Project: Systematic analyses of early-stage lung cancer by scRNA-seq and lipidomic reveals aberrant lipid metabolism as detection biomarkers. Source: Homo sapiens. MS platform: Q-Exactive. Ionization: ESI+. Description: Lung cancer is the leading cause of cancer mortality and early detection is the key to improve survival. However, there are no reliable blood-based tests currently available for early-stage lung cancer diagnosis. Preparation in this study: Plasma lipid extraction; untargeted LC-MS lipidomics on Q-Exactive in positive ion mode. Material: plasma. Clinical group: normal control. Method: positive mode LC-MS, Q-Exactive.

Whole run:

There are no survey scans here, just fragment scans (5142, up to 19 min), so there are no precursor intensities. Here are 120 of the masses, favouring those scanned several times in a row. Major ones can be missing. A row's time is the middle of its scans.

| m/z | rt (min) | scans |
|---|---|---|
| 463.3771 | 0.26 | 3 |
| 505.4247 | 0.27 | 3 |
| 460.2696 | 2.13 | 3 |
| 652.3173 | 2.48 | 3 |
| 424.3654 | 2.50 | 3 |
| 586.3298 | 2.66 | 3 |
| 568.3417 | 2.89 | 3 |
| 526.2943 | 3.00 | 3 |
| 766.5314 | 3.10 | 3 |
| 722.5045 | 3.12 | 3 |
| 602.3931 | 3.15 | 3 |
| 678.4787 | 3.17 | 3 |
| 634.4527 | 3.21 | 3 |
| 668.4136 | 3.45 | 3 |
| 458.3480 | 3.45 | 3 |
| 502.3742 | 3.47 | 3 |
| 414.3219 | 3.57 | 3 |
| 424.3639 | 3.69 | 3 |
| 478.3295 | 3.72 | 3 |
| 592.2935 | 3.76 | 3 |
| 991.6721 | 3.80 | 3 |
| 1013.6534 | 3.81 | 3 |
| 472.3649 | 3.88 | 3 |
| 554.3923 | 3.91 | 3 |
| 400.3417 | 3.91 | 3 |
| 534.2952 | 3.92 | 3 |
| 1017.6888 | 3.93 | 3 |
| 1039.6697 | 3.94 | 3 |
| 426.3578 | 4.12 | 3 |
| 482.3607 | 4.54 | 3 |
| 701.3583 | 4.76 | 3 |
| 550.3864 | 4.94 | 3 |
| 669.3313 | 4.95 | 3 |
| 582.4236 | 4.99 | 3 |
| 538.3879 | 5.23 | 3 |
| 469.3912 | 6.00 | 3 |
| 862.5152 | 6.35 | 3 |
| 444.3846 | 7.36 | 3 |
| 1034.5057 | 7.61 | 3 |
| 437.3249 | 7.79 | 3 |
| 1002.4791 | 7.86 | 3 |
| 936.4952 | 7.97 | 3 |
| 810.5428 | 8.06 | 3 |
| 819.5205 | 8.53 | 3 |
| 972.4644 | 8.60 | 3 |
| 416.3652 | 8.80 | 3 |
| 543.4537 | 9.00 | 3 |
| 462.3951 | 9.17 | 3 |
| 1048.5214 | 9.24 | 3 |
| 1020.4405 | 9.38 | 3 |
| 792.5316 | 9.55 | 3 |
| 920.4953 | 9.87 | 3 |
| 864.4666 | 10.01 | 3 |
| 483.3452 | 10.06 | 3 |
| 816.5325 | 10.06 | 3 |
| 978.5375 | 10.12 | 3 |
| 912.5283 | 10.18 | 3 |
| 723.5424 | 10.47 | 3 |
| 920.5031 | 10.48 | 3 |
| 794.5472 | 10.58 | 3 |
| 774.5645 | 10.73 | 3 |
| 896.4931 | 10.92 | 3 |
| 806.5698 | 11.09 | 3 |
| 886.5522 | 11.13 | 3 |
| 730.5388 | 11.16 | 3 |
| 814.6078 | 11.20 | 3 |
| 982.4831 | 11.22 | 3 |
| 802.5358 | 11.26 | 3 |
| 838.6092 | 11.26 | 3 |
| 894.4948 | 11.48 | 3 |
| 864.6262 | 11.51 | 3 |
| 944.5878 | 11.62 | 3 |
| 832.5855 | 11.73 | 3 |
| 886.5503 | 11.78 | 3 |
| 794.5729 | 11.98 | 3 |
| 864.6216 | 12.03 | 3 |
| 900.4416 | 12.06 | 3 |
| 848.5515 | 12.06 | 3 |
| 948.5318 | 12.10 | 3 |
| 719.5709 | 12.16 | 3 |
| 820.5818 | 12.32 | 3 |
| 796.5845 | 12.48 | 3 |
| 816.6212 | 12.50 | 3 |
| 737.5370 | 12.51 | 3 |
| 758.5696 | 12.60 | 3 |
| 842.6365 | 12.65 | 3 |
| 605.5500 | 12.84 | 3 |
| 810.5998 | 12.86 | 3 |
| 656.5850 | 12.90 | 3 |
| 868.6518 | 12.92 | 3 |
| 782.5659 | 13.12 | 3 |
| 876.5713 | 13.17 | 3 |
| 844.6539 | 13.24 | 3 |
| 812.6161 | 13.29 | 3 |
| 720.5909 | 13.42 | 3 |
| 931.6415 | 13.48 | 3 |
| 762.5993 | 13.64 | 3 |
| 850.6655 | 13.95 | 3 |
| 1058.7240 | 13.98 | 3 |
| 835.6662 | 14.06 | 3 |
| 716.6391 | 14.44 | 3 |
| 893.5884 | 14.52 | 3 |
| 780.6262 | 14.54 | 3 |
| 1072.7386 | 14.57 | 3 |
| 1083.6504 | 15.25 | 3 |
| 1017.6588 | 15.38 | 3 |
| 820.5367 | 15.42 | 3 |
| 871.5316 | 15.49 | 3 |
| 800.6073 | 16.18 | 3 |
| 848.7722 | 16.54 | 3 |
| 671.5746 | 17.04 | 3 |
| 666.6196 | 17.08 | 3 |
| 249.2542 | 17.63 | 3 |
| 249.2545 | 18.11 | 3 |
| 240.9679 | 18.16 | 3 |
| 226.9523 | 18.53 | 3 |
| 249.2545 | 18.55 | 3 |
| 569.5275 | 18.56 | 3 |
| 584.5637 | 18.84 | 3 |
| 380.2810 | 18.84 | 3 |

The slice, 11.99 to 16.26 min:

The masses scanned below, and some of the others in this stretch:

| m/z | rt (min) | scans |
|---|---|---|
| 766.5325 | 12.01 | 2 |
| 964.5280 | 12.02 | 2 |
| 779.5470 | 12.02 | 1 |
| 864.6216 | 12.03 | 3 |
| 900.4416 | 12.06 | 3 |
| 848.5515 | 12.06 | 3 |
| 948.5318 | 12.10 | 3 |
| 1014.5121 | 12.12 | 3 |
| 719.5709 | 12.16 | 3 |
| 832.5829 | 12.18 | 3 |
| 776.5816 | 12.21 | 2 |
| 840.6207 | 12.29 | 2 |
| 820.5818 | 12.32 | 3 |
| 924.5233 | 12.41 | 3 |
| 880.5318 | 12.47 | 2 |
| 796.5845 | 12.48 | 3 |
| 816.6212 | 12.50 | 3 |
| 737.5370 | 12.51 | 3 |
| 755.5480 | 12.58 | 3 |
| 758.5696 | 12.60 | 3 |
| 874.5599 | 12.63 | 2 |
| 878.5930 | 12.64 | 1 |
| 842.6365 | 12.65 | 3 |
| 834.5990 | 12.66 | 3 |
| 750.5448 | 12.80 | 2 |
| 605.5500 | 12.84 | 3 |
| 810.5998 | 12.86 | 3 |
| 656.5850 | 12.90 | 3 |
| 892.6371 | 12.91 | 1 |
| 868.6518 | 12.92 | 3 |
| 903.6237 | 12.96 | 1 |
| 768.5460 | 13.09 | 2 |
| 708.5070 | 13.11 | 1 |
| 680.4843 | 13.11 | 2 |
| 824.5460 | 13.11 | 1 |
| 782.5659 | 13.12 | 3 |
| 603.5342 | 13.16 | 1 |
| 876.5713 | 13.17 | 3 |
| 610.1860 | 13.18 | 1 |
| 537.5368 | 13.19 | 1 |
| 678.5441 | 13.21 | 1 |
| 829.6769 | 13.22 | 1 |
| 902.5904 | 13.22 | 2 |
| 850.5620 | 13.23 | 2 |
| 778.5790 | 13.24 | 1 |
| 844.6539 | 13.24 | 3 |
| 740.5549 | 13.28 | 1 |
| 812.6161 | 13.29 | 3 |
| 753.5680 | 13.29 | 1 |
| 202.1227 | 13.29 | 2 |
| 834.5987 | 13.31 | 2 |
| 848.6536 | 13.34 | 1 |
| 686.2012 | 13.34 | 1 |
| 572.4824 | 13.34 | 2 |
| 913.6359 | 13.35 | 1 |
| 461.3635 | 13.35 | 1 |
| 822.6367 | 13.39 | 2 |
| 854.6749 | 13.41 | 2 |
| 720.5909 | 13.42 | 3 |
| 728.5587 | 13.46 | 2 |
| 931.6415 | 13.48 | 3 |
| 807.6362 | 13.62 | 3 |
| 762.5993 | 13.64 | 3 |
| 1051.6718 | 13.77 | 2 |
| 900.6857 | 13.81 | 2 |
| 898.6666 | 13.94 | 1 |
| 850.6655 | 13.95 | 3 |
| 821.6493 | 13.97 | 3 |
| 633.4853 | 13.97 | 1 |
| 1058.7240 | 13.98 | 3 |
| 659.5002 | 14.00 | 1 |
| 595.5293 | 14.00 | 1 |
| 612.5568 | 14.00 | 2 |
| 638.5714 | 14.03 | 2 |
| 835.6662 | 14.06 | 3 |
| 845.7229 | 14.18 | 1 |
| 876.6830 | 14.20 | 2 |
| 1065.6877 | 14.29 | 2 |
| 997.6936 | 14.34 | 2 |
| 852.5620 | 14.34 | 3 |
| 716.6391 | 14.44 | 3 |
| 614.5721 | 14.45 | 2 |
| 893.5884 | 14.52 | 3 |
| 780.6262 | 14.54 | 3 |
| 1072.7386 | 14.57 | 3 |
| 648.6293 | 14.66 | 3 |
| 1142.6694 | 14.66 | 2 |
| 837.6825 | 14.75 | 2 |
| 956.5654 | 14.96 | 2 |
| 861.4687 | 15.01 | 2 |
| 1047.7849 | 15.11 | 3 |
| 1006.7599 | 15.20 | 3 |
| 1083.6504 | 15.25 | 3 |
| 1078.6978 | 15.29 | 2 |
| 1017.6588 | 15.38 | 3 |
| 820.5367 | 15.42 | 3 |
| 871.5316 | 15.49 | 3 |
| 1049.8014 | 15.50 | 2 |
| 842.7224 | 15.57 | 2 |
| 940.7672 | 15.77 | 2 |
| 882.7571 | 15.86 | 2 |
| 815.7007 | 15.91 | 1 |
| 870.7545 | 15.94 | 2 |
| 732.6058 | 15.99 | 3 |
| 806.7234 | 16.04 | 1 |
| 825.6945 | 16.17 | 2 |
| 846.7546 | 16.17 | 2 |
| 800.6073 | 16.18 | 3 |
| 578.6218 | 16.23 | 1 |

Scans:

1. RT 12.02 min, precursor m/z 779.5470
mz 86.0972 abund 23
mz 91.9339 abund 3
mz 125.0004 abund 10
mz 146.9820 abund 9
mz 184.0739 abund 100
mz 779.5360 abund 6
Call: Ion formula probably C42H78NNaO8P+. What was isolated is the M+1 isotope of that ion. (p = 0.65)

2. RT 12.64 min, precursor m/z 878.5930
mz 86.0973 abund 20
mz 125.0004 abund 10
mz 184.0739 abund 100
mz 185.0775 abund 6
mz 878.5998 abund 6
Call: Ion formula probably C47H86NNaO10P+. Another ion of the same compound would help confirm this. (p = 0.62).
Annotated peaks: 878.5998 precursor; 86.0973 C5H12N+

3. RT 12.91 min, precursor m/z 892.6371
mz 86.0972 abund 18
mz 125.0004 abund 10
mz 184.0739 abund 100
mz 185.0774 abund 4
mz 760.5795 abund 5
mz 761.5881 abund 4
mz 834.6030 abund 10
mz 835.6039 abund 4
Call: Ion formula probably C51H91NO9P+.
Annotated peaks: 834.6030 C48H85NO8P+ (loss of C3H6O); 761.5881 C46H82O6P+; 184.0739 C5H15NO4P+; 125.0004 C2H6O4P+; 86.0972 C5H12N+

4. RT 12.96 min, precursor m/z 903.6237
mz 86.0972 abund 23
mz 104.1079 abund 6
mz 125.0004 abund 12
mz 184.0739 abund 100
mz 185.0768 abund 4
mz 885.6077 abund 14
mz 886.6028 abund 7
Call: By mass alone: 104.1079 C5H14NO+, 86.0972 C5H12N+.

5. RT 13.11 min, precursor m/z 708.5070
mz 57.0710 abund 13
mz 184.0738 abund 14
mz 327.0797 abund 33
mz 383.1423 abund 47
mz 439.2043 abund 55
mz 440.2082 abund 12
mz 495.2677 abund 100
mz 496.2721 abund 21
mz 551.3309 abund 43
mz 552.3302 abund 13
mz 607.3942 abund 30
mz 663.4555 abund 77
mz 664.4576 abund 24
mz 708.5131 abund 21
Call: Mass differences fit C2H7N to 663.4555. By mass alone: 57.0710 C4H9+.

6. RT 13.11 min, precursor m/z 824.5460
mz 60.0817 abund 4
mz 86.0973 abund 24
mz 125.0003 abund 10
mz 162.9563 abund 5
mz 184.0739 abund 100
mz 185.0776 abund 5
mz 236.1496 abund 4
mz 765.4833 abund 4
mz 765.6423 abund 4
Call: Ion formula probably C43H80NNaO10P+. Another ion of the same compound would help confirm this. (p = 0.80).
Annotated peaks: 86.0973 C5H12N+

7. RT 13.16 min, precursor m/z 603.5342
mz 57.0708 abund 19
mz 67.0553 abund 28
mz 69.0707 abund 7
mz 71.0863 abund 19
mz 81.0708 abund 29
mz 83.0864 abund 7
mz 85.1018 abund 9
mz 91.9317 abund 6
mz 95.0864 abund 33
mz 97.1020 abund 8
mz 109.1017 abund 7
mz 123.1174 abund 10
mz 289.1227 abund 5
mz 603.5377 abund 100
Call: Ion formula probably C39H71O4+.
Annotated peaks: 603.5377 precursor; 123.1174 C9H15+; 109.1017 C8H13+; 97.1020 C7H13+; 95.0864 C7H11+; 85.1018 C6H13+; 83.0864 C6H11+; 81.0708 C6H9+; 71.0863 C5H11+; 69.0707 C5H9+; 67.0553 C5H7+; 57.0708 C4H9+

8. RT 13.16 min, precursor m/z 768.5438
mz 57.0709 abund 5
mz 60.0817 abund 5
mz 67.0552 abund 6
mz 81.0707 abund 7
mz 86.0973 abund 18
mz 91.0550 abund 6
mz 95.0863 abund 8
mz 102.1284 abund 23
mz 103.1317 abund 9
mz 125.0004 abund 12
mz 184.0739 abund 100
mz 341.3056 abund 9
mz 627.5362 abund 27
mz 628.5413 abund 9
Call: By mass alone: 102.1284 C6H16N+, 95.0863 C7H11+, 91.0550 C7H7+, 86.0973 C5H12N+, 81.0707 C6H9+, 67.0552 C5H7+, 60.0817 C3H10N+.

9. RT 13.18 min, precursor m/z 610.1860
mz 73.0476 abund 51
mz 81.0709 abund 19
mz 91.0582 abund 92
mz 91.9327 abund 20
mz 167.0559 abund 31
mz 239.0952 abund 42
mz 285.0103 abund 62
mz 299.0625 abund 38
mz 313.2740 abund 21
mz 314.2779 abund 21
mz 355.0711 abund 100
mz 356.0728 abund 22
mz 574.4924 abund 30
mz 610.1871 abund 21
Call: Likely siloxane background ion. (p = 0.95)

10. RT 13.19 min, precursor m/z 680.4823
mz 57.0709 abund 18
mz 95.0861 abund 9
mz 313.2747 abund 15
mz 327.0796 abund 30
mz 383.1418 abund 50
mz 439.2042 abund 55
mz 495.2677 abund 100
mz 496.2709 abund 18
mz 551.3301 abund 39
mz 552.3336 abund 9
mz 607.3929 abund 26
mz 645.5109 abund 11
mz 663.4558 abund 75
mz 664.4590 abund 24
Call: Likely Tris(2,4-di-tert-butylphenyl)phosphate, CC(C)(C)c1ccc(OP(=O)(Oc2ccc(C(C)(C)C)cc2C(C)(C)C)Oc2ccc(C(C)(C)C)cc2C(C)(C)C)c(C(C)(C)C)c1 (C42H63O4P, [M+NH4]+). (p = 0.83). Likely class: Organic phosphoric acids and derivatives.
Ranked candidates for C42H63O4P [M+NH4]+: Tris(2,4-di-tert-butylphenyl)phosphate, CC(C)(C)c1ccc(OP(=O)(Oc2ccc(C(C)(C)C)cc2C(C)(C)C)Oc2ccc(C(C)(C)C)cc2C(C)(C)C)c(C(C)(C)C)c1 (0.83); something else (0.17)
Annotated peaks: 663.4558 C42H64O4P+ (loss of NH3); 607.3929 C38H56O4P+ (loss of C4H11N); 551.3301 C34H48O4P+; 495.2677 C30H40O4P+; 439.2042 C26H32O4P+; 383.1418 C22H24O4P+; 327.0796 C18H16O4P+; 95.0861 C7H11+; 57.0709 C4H9+ (piece *C(C)(C)C)

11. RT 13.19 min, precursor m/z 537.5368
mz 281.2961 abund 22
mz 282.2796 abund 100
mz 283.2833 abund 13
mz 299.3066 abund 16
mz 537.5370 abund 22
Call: Tentatively N-[2-(hexadecanoylamino)ethyl]hexadecanamide, CCCCCCCCCCCCCCCC(=O)NCCNC(=O)CCCCCCCCCCCCCCC or a related isomer (C34H68N2O2, [M+H]+). (p = 0.68). Likely class: Fatty Acyls.
Annotated peaks: 537.5370 precursor; 299.3066 C18H39N2O+; 282.2796 C18H36NO+; 281.2961 C18H37N2+

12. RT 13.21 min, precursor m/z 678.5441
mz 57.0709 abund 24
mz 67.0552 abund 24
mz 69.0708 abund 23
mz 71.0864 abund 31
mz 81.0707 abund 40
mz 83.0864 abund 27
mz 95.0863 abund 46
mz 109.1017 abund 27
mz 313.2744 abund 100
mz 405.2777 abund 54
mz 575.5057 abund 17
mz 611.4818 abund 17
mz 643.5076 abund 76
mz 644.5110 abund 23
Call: Mass differences fit H2O + NH3 to 643.5076. By mass alone: 109.1017 C8H13+, 95.0863 C7H11+, 83.0864 C6H11+, 81.0707 C6H9+, 71.0864 C5H11+, 69.0708 C5H9+, 67.0552 C5H7+, 57.0709 C4H9+. Tentative formulas, best first: C37H77NO7P+, score 0.48.

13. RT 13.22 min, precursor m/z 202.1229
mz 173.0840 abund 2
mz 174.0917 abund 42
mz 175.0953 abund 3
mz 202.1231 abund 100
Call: [M+H]+ of C13H15NO; best candidate, uncertain: 6-ethoxy-2,4-dimethylquinoline, CCOc1ccc2nc(C)cc(C)c2c1. (p = 0.66).
Ranked candidates for C13H15NO [M+H]+: 6-ethoxy-2,4-dimethylquinoline, CCOc1ccc2nc(C)cc(C)c2c1 (0.66); something else (0.34)
Annotated peaks: 202.1231 precursor; 174.0917 C11H12NO+ (loss of C2H4)

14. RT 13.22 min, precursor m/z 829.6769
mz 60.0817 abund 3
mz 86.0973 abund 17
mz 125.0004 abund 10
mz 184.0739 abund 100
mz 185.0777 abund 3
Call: Ion formula probably C47H94N2O7P+. (p = 0.64).
Annotated peaks: 184.0739 C5H15NO4P+; 125.0004 C2H6O4P+; 86.0973 C5H12N+

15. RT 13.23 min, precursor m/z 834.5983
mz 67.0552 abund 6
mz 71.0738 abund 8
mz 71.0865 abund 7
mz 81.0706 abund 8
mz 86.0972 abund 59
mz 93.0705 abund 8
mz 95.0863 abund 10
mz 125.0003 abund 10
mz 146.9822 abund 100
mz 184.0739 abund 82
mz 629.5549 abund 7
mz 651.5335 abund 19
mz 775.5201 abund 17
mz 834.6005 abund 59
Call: Likely formula C46H86NO8P ([M+Na]+, ion C46H86NNaO8P+). (p = 0.84). Likely class: Glycerophospholipids.
Annotated peaks: 834.6005 precursor; 146.9822 C2H5NaO4P+; 95.0863 C7H11+; 93.0705 C7H9+; 86.0972 C5H12N+; 81.0706 C6H9+; 71.0865 C5H11+; 67.0552 C5H7+

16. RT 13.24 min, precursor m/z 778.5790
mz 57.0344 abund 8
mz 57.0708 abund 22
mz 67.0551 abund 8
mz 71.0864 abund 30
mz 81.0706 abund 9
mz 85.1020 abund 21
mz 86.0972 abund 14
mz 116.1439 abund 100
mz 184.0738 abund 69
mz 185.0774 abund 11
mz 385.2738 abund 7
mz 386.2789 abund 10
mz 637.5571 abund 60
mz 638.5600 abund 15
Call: Ion formula probably C45H81NO7P+. (p = 0.81). Likely class: Glycerophospholipids.
Annotated peaks: 184.0738 C5H15NO4P+; 116.1439 C7H18N+; 86.0972 C5H12N+; 85.1020 C6H13+; 81.0706 C6H9+; 71.0864 C5H11+; 67.0551 C5H7+; 57.0708 C4H9+; 57.0344 C3H5O+

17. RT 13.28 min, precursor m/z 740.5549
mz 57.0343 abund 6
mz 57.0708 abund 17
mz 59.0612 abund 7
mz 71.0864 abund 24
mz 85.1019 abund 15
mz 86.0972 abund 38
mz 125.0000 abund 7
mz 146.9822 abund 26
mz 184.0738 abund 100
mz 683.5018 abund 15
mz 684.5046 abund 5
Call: Ion formula probably C40H80NNaO7P+. (p = 0.87). Likely class: Glycerophospholipids. Another ion of the same compound would help confirm this.
Annotated peaks: 683.5018 C37H73NaO7P+ (loss of C3H7N); 146.9822 C2H5NaO4P+; 86.0972 C5H12N+; 85.1019 C6H13+; 71.0864 C5H11+; 57.0708 C4H9+; 57.0343 C3H5O+

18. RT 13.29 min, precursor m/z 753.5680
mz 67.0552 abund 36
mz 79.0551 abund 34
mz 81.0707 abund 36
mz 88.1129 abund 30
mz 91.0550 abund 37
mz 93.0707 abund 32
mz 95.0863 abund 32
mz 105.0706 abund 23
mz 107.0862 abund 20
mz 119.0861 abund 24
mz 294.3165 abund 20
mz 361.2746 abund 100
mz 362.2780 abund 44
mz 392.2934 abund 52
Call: Probably PE O-38:5, C43H78NO7P, as [M+H]+. What was isolated is the M+1 isotope of that ion. (p = 0.77)

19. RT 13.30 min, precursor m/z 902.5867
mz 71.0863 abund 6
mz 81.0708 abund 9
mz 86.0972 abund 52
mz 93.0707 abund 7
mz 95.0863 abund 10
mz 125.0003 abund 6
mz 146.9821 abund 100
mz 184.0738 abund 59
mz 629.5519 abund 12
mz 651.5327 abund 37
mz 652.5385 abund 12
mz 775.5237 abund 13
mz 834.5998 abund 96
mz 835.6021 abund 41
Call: Ion formula probably C49H86NNaO10P+. Another ion of the same compound would help confirm this. (p = 0.86).
Annotated peaks: 146.9821 C2H5NaO4P+; 95.0863 C7H11+; 93.0707 C7H9+; 86.0972 C5H12N+; 81.0708 C6H9+; 71.0863 C5H11+

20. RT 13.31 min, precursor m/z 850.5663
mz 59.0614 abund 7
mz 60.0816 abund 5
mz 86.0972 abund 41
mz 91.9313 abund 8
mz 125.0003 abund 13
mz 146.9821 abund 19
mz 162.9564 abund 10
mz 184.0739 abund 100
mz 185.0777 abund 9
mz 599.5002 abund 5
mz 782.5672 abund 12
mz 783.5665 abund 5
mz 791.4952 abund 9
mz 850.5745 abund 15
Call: By mass alone: 86.0972 C5H12N+, 60.0816 C3H10N+, 59.0614 C2H7N2+.

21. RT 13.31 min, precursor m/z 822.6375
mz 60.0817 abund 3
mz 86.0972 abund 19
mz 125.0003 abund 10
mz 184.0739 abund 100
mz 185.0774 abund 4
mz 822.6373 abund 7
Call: Probably PC O-40:5, C48H88NO7P, as [M+H]+. (p = 0.89).
Annotated peaks: 822.6373 precursor; 184.0739 C5H15NO4P+; 125.0003 C2H6O4P+; 86.0972 C5H12N+

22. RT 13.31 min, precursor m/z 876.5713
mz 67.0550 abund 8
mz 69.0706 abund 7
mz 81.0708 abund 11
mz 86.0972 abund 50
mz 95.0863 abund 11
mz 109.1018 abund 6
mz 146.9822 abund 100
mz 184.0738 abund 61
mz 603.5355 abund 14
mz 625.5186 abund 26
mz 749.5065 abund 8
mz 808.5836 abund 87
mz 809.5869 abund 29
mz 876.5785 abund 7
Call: By mass alone: 109.1018 C8H13+, 95.0863 C7H11+, 86.0972 C5H12N+, 81.0708 C6H9+, 69.0706 C5H9+, 67.0550 C5H7+.

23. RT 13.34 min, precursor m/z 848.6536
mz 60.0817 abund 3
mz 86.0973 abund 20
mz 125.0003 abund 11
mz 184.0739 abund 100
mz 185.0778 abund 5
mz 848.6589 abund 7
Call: Likely formula C50H90NO7P ([M+H]+, ion C50H91NO7P+). (p = 0.88).
Annotated peaks: 848.6589 precursor; 184.0739 C5H15NO4P+; 125.0003 C2H6O4P+; 86.0973 C5H12N+

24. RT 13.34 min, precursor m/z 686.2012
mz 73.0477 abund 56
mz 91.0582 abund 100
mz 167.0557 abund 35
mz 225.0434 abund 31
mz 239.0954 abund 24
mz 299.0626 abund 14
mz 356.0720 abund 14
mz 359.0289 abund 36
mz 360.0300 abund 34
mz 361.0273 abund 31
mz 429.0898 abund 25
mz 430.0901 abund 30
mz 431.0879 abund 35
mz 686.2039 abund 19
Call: Likely siloxane background ion. (p = 0.95)

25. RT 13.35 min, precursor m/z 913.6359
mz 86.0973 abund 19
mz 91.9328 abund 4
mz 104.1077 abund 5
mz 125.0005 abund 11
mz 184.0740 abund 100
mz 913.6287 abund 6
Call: By mass alone: 104.1077 C5H14NO+, 86.0973 C5H12N+.

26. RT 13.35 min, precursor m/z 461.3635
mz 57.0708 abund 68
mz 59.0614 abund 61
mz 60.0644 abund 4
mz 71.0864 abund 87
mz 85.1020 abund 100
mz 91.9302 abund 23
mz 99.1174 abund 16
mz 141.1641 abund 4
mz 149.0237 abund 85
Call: Tentatively CC(C)CCCCCCCCOC(=O)c1ccccc1C(=O)OCCCCCCCC(C)C or a related isomer (C29H48O4, [M+H]+). (p = 0.51). Likely class: Benzene and substituted derivatives.
Ranked candidates for C29H48O4 [M+H]+: CC(C)CCCCCCCCOC(=O)c1ccccc1C(=O)OCCCCCCCC(C)C (0.10); 1-O-decyl 2-O-undecyl benzene-1,2-dicarboxylate, CCCCCCCCCCCOC(=O)c1ccccc1C(=O)OCCCCCCCCCC (0.08); CC(C)CCCCCCCCCCOC(=O)c1ccccc1C(=O)OCCCCCC(C)C (0.05); 1-O-decyl 2-O-(9-methyldecyl) benzene-1,2-dicarboxylate, CCCCCCCCCCOC(=O)c1ccccc1C(=O)OCCCCCCCCC(C)C (0.04); 2-O-(8-methylnonyl) 1-O-undecyl benzene-1,2-dicarboxylate, CCCCCCCCCCCOC(=O)c1ccccc1C(=O)OCCCCCCCC(C)C (0.03); something else (0.70)
Annotated peaks: 149.0237 C8H5O3+; 99.1174 C7H15+; 85.1020 C6H13+; 71.0864 C5H11+; 57.0708 C4H9+

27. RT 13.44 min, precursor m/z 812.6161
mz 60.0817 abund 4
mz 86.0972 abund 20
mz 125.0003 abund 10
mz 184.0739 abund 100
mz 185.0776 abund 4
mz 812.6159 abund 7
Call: This mass peaks at the same time as that of scan 15, and the two masses fit one molecule, C46H86NO8P, as [M+Na]+ there and [M+H]+ here. phosphatidylcholine; PC 38:3; C46H86NO8P; [M+H]+. Only the total of carbons and double bonds is known.
Annotated peaks: 812.6159 precursor; 184.0739 C5H15NO4P+; 125.0003 C2H6O4P+; 86.0972 C5H12N+

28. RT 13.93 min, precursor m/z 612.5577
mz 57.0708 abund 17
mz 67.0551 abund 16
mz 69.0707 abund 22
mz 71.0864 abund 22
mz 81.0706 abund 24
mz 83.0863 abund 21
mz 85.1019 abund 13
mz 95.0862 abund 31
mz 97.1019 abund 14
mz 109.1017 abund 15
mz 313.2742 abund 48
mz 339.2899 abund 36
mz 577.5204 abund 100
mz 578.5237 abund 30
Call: [M+NH4]+ of DG 16:0_18:1, C37H70O5 (rule-based lipid annotation).
Annotated peaks: 577.5204 C37H69O4+ (loss of H2O + NH3); 339.2899 C21H39O3+; 313.2742 C19H37O3+; 109.1017 C8H13+; 97.1019 C7H13+; 95.0862 C7H11+; 85.1019 C6H13+; 83.0863 C6H11+; 81.0706 C6H9+; 71.0864 C5H11+; 69.0707 C5H9+; 67.0551 C5H7+; 57.0708 C4H9+

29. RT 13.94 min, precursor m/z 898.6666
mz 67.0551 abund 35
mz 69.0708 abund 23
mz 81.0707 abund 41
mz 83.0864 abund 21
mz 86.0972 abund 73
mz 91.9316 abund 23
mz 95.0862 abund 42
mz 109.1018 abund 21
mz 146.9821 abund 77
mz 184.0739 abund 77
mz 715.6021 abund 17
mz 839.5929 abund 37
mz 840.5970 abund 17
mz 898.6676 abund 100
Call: Mass differences fit C3H9N to 839.5929. By mass alone: 109.1018 C8H13+, 95.0862 C7H11+, 86.0972 C5H12N+, 83.0864 C6H11+, 81.0707 C6H9+, 69.0708 C5H9+, 67.0551 C5H7+.

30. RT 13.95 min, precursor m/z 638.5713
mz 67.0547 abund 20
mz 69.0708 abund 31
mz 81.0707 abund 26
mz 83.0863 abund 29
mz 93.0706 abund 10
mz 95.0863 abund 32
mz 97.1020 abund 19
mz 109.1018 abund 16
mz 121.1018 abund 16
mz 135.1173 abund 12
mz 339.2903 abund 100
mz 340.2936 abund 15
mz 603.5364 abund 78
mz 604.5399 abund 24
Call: diacylglycerol; DG 18:1_18:1; C39H72O5; [M+NH4]+.
Annotated peaks: 603.5364 C39H71O4+ (loss of H2O + NH3); 339.2903 C21H39O3+; 135.1173 C10H15+; 121.1018 C9H13+; 109.1018 C8H13+; 97.1020 C7H13+; 95.0863 C7H11+; 93.0706 C7H9+; 83.0863 C6H11+; 81.0707 C6H9+; 69.0708 C5H9+; 67.0547 C5H7+

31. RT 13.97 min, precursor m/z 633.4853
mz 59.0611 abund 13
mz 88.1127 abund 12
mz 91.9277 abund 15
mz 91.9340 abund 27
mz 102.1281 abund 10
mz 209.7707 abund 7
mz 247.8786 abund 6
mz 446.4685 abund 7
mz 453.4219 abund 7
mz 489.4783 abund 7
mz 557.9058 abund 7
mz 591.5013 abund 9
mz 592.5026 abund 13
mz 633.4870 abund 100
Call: Appears at about the same time as scan 28, and together they fit one molecule, C37H70O5, as [M+NH4]+ there and [M+K]+ here. Without that clue: Mass differences fit C6H12O6 to 453.4219. By mass alone: 102.1281 C6H16N+, 88.1127 C5H14N+, 59.0611 C2H7N2+.

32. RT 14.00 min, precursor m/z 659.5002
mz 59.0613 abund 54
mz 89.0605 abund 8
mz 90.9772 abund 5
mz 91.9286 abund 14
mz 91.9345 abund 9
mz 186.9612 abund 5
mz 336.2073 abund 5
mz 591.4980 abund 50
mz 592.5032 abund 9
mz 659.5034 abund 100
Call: Appears at about the same time as scan 30, and together they fit one molecule, C39H72O5, as [M+NH4]+ there and [M+K]+ here. So this ion is probably C39H72KO5+.

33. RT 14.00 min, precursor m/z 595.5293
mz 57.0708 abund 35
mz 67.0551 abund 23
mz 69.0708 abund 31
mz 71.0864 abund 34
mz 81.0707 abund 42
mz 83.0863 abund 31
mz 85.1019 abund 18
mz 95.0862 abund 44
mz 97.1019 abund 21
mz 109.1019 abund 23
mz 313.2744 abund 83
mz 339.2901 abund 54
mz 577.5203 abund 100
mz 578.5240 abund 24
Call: Comes out with scan 28, and together they fit one molecule, C37H70O5, as [M+NH4]+ there and [M+H]+ here. The ion is then C37H71O5+.
Annotated peaks: 577.5203 C37H69O4+ (loss of H2O); 339.2901 C21H39O3+; 313.2744 C19H37O3+; 109.1019 C8H13+; 97.1019 C7H13+; 95.0862 C7H11+; 85.1019 C6H13+; 83.0863 C6H11+; 81.0707 C6H9+; 71.0864 C5H11+; 69.0708 C5H9+; 67.0551 C5H7+; 57.0708 C4H9+

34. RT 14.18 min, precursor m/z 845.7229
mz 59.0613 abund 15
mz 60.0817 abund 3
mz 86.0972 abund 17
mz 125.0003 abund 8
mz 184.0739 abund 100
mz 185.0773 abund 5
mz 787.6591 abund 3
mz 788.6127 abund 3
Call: By mass alone: 86.0972 C5H12N+, 59.0613 C2H7N2+.

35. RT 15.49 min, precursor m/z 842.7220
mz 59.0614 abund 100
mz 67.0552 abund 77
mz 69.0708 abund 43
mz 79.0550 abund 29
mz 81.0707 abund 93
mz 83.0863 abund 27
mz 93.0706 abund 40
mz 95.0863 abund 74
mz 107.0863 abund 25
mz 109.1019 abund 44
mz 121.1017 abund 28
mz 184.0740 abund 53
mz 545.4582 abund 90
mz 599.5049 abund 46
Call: The ion is best explained as C53H96NO6+.
Annotated peaks: 599.5049 C39H67O4+; 545.4582 C35H61O4+; 121.1017 C9H13+; 109.1019 C8H13+; 107.0863 C8H11+; 95.0863 C7H11+; 93.0706 C7H9+; 83.0863 C6H11+; 81.0707 C6H9+; 79.0550 C6H7+; 69.0708 C5H9+; 67.0552 C5H7+

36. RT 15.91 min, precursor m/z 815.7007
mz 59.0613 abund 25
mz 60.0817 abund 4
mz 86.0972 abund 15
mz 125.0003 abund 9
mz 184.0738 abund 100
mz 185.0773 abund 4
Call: sphingomyelin; SM 42:1;O2; C47H95N2O6P; [M+H]+. Only the total of carbons and double bonds is known.
Annotated peaks: 184.0738 C5H15NO4P+; 125.0003 C2H6O4P+; 86.0972 C5H12N+; 59.0613 C2H7N2+

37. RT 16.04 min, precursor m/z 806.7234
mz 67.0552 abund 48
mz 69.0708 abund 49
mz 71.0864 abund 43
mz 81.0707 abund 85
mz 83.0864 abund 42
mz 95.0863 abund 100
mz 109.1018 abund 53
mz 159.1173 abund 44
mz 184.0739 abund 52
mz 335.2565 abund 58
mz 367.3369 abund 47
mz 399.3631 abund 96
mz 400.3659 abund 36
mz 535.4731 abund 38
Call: Level 3: TG 47:2 | C50H92O6 | [M+NH4]+. Sum composition; the individual chains are not resolved.
Annotated peaks: 535.4731 C34H63O4+; 399.3631 C28H47O+; 367.3369 C27H43+; 159.1173 C12H15+; 109.1018 C8H13+; 95.0863 C7H11+; 83.0864 C6H11+; 81.0707 C6H9+; 71.0864 C5H11+; 69.0708 C5H9+; 67.0552 C5H7+

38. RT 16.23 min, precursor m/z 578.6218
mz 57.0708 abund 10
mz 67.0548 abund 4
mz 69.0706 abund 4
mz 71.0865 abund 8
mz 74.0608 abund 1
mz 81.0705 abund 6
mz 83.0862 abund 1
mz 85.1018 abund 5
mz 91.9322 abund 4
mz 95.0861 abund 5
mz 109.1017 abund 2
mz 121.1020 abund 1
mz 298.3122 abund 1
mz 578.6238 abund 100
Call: Ion formula C39H80NO+; adduct and structure open. (p = 0.96).
Annotated peaks: 578.6238 precursor; 298.3122 C19H40NO+; 121.1020 C9H13+; 109.1017 C8H13+; 95.0861 C7H11+; 85.1018 C6H13+; 83.0862 C6H11+; 81.0705 C6H9+; 74.0608 C3H8NO+; 71.0865 C5H11+; 69.0706 C5H9+; 67.0548 C5H7+; 57.0708 C4H9+

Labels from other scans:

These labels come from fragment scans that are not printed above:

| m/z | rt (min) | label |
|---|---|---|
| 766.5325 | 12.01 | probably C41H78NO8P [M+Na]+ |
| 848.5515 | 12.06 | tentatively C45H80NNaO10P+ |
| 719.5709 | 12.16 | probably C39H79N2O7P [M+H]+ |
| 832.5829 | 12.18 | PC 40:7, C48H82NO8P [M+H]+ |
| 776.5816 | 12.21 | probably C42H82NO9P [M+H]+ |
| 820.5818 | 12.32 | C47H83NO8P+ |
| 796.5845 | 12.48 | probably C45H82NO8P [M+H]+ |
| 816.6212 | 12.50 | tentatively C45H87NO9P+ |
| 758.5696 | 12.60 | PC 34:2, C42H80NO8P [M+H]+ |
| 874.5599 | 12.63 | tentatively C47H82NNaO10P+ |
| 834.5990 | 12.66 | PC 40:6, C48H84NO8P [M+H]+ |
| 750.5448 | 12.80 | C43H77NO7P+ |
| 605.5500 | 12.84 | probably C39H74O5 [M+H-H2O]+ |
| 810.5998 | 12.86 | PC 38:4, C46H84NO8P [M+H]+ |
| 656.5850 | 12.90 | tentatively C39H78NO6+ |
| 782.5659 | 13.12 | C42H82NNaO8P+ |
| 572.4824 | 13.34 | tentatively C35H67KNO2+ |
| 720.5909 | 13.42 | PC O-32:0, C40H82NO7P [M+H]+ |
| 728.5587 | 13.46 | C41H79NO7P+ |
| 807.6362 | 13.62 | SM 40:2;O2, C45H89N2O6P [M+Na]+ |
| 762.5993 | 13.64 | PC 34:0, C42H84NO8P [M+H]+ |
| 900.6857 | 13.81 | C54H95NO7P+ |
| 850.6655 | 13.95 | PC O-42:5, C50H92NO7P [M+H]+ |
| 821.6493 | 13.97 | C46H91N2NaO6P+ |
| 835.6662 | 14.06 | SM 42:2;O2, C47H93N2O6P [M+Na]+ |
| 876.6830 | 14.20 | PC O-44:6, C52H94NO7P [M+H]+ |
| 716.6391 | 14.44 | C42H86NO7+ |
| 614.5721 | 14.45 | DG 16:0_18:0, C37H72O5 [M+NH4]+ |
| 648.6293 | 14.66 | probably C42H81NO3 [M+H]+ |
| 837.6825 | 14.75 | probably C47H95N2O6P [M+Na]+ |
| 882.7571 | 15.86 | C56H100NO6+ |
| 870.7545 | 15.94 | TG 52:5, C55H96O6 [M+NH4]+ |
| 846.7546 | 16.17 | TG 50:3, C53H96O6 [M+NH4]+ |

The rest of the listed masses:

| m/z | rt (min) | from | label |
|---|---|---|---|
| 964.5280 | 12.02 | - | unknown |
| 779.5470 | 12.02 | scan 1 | perhaps an isotope peak of C42H78NNaO8P+ |
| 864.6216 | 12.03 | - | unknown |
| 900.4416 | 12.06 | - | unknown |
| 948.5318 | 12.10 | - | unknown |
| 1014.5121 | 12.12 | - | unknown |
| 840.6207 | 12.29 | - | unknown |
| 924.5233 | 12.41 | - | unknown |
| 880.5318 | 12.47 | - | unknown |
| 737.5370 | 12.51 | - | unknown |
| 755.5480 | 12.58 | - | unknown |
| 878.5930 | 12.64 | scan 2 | tentatively C47H86NNaO10P+ |
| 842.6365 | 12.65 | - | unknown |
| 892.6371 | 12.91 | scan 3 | tentatively C51H91NO9P+ |
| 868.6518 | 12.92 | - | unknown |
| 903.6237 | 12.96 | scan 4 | unknown |
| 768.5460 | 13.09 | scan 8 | unknown |
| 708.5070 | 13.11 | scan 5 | unknown |
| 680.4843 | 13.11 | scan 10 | likely Tris(2,4-di-tert-butylphenyl)phosphate, C42H63O4P [M+NH4]+, usually a lab contaminant |
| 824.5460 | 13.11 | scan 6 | tentatively C43H80NNaO10P+ |
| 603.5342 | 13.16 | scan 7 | tentatively C39H71O4+ |
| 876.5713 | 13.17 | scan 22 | unknown |
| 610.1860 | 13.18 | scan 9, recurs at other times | probably a siloxane background ion (perhaps background, or a peak's tail) |
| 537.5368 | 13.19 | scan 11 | tentatively N-[2-(hexadecanoylamino)ethyl]hexadecanamide or an isomer, C34H68N2O2 [M+H]+, usually a lab contaminant |
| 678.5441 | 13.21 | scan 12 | unknown |
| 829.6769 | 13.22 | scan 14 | tentatively C47H94N2O7P+ |
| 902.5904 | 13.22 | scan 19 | tentatively C49H86NNaO10P+ |
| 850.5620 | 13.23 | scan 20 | unknown |
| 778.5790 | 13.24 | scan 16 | tentatively C45H81NO7P+ |
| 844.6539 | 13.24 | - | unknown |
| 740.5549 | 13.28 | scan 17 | tentatively C40H80NNaO7P+ |
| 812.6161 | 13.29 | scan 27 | PC 38:3, C46H86NO8P [M+H]+ |
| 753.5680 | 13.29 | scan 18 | perhaps an isotope peak of C43H79NO7P+ |
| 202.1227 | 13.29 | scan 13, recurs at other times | tentatively 6-ethoxy-2,4-dimethylquinoline, C13H15NO [M+H]+ (perhaps background, or a peak's tail) |
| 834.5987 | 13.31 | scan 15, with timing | probably [M+Na]+ of the molecule that gives 812.6161 (PC 38:3) |
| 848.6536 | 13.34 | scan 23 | probably C50H90NO7P [M+H]+ |
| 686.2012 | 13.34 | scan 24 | probably a siloxane background ion |
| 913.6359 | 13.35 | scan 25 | unknown |
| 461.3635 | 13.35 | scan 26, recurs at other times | tentatively CC(C)CCCCCCCCOC(=O)c1ccccc1C(=O)OCCCCCCCC(C)C or an isomer, C29H48O4 [M+H]+, usually a lab contaminant (perhaps background, or a peak's tail) |
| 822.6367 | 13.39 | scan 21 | likely PC O-40:5, C48H88NO7P [M+H]+ |
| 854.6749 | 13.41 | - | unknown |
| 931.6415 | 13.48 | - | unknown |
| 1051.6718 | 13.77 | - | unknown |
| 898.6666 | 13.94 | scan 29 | unknown |
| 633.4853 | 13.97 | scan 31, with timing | probably [M+K]+ of the molecule that gives 612.5568 (DG 16:0_18:1) |
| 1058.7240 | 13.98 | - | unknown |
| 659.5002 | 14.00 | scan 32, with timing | probably [M+K]+ of the molecule that gives 638.5714 (DG 18:1_18:1) |
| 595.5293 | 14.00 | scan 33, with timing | probably [M+H]+ of the molecule that gives 612.5568 (DG 16:0_18:1) |
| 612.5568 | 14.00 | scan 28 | DG 16:0_18:1, C37H70O5 [M+NH4]+ |
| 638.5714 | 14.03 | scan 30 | DG 18:1_18:1, C39H72O5 [M+NH4]+ |
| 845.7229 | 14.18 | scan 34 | unknown |
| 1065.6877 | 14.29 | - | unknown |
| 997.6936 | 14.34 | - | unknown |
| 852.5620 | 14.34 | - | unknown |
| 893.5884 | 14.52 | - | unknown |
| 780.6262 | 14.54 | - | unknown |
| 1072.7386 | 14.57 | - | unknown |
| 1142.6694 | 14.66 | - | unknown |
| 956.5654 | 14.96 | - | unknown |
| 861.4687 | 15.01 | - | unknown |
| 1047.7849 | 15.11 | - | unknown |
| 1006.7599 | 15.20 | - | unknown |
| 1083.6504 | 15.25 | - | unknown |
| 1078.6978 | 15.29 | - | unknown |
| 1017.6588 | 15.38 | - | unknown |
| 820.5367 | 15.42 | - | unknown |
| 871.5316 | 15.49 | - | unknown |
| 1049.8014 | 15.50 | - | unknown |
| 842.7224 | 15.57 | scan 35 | C53H96NO6+ |
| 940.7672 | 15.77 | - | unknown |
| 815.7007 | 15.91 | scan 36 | SM 42:1;O2, C47H95N2O6P [M+H]+ |
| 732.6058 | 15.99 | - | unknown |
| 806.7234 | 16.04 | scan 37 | TG 47:2, C50H92O6 [M+NH4]+ |
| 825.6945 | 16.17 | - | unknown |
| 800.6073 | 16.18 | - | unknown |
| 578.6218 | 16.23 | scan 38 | C39H80NO+ |

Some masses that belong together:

- At 13.29 min, 2 masses probably come from one molecule, PC 38:3 (C46H86NO8P): 812.6161 [M+H]+ and 834.5987 [M+Na]+.
- At 14.00 min, 3 masses probably come from one molecule, DG 16:0_18:1 (C37H70O5): 612.5568 [M+NH4]+, 595.5293 [M+H]+ and 633.4853 [M+K]+.
- At 14.03 min, 2 masses probably come from one molecule, DG 18:1_18:1 (C39H72O5): 638.5714 [M+NH4]+ and 659.5002 [M+K]+.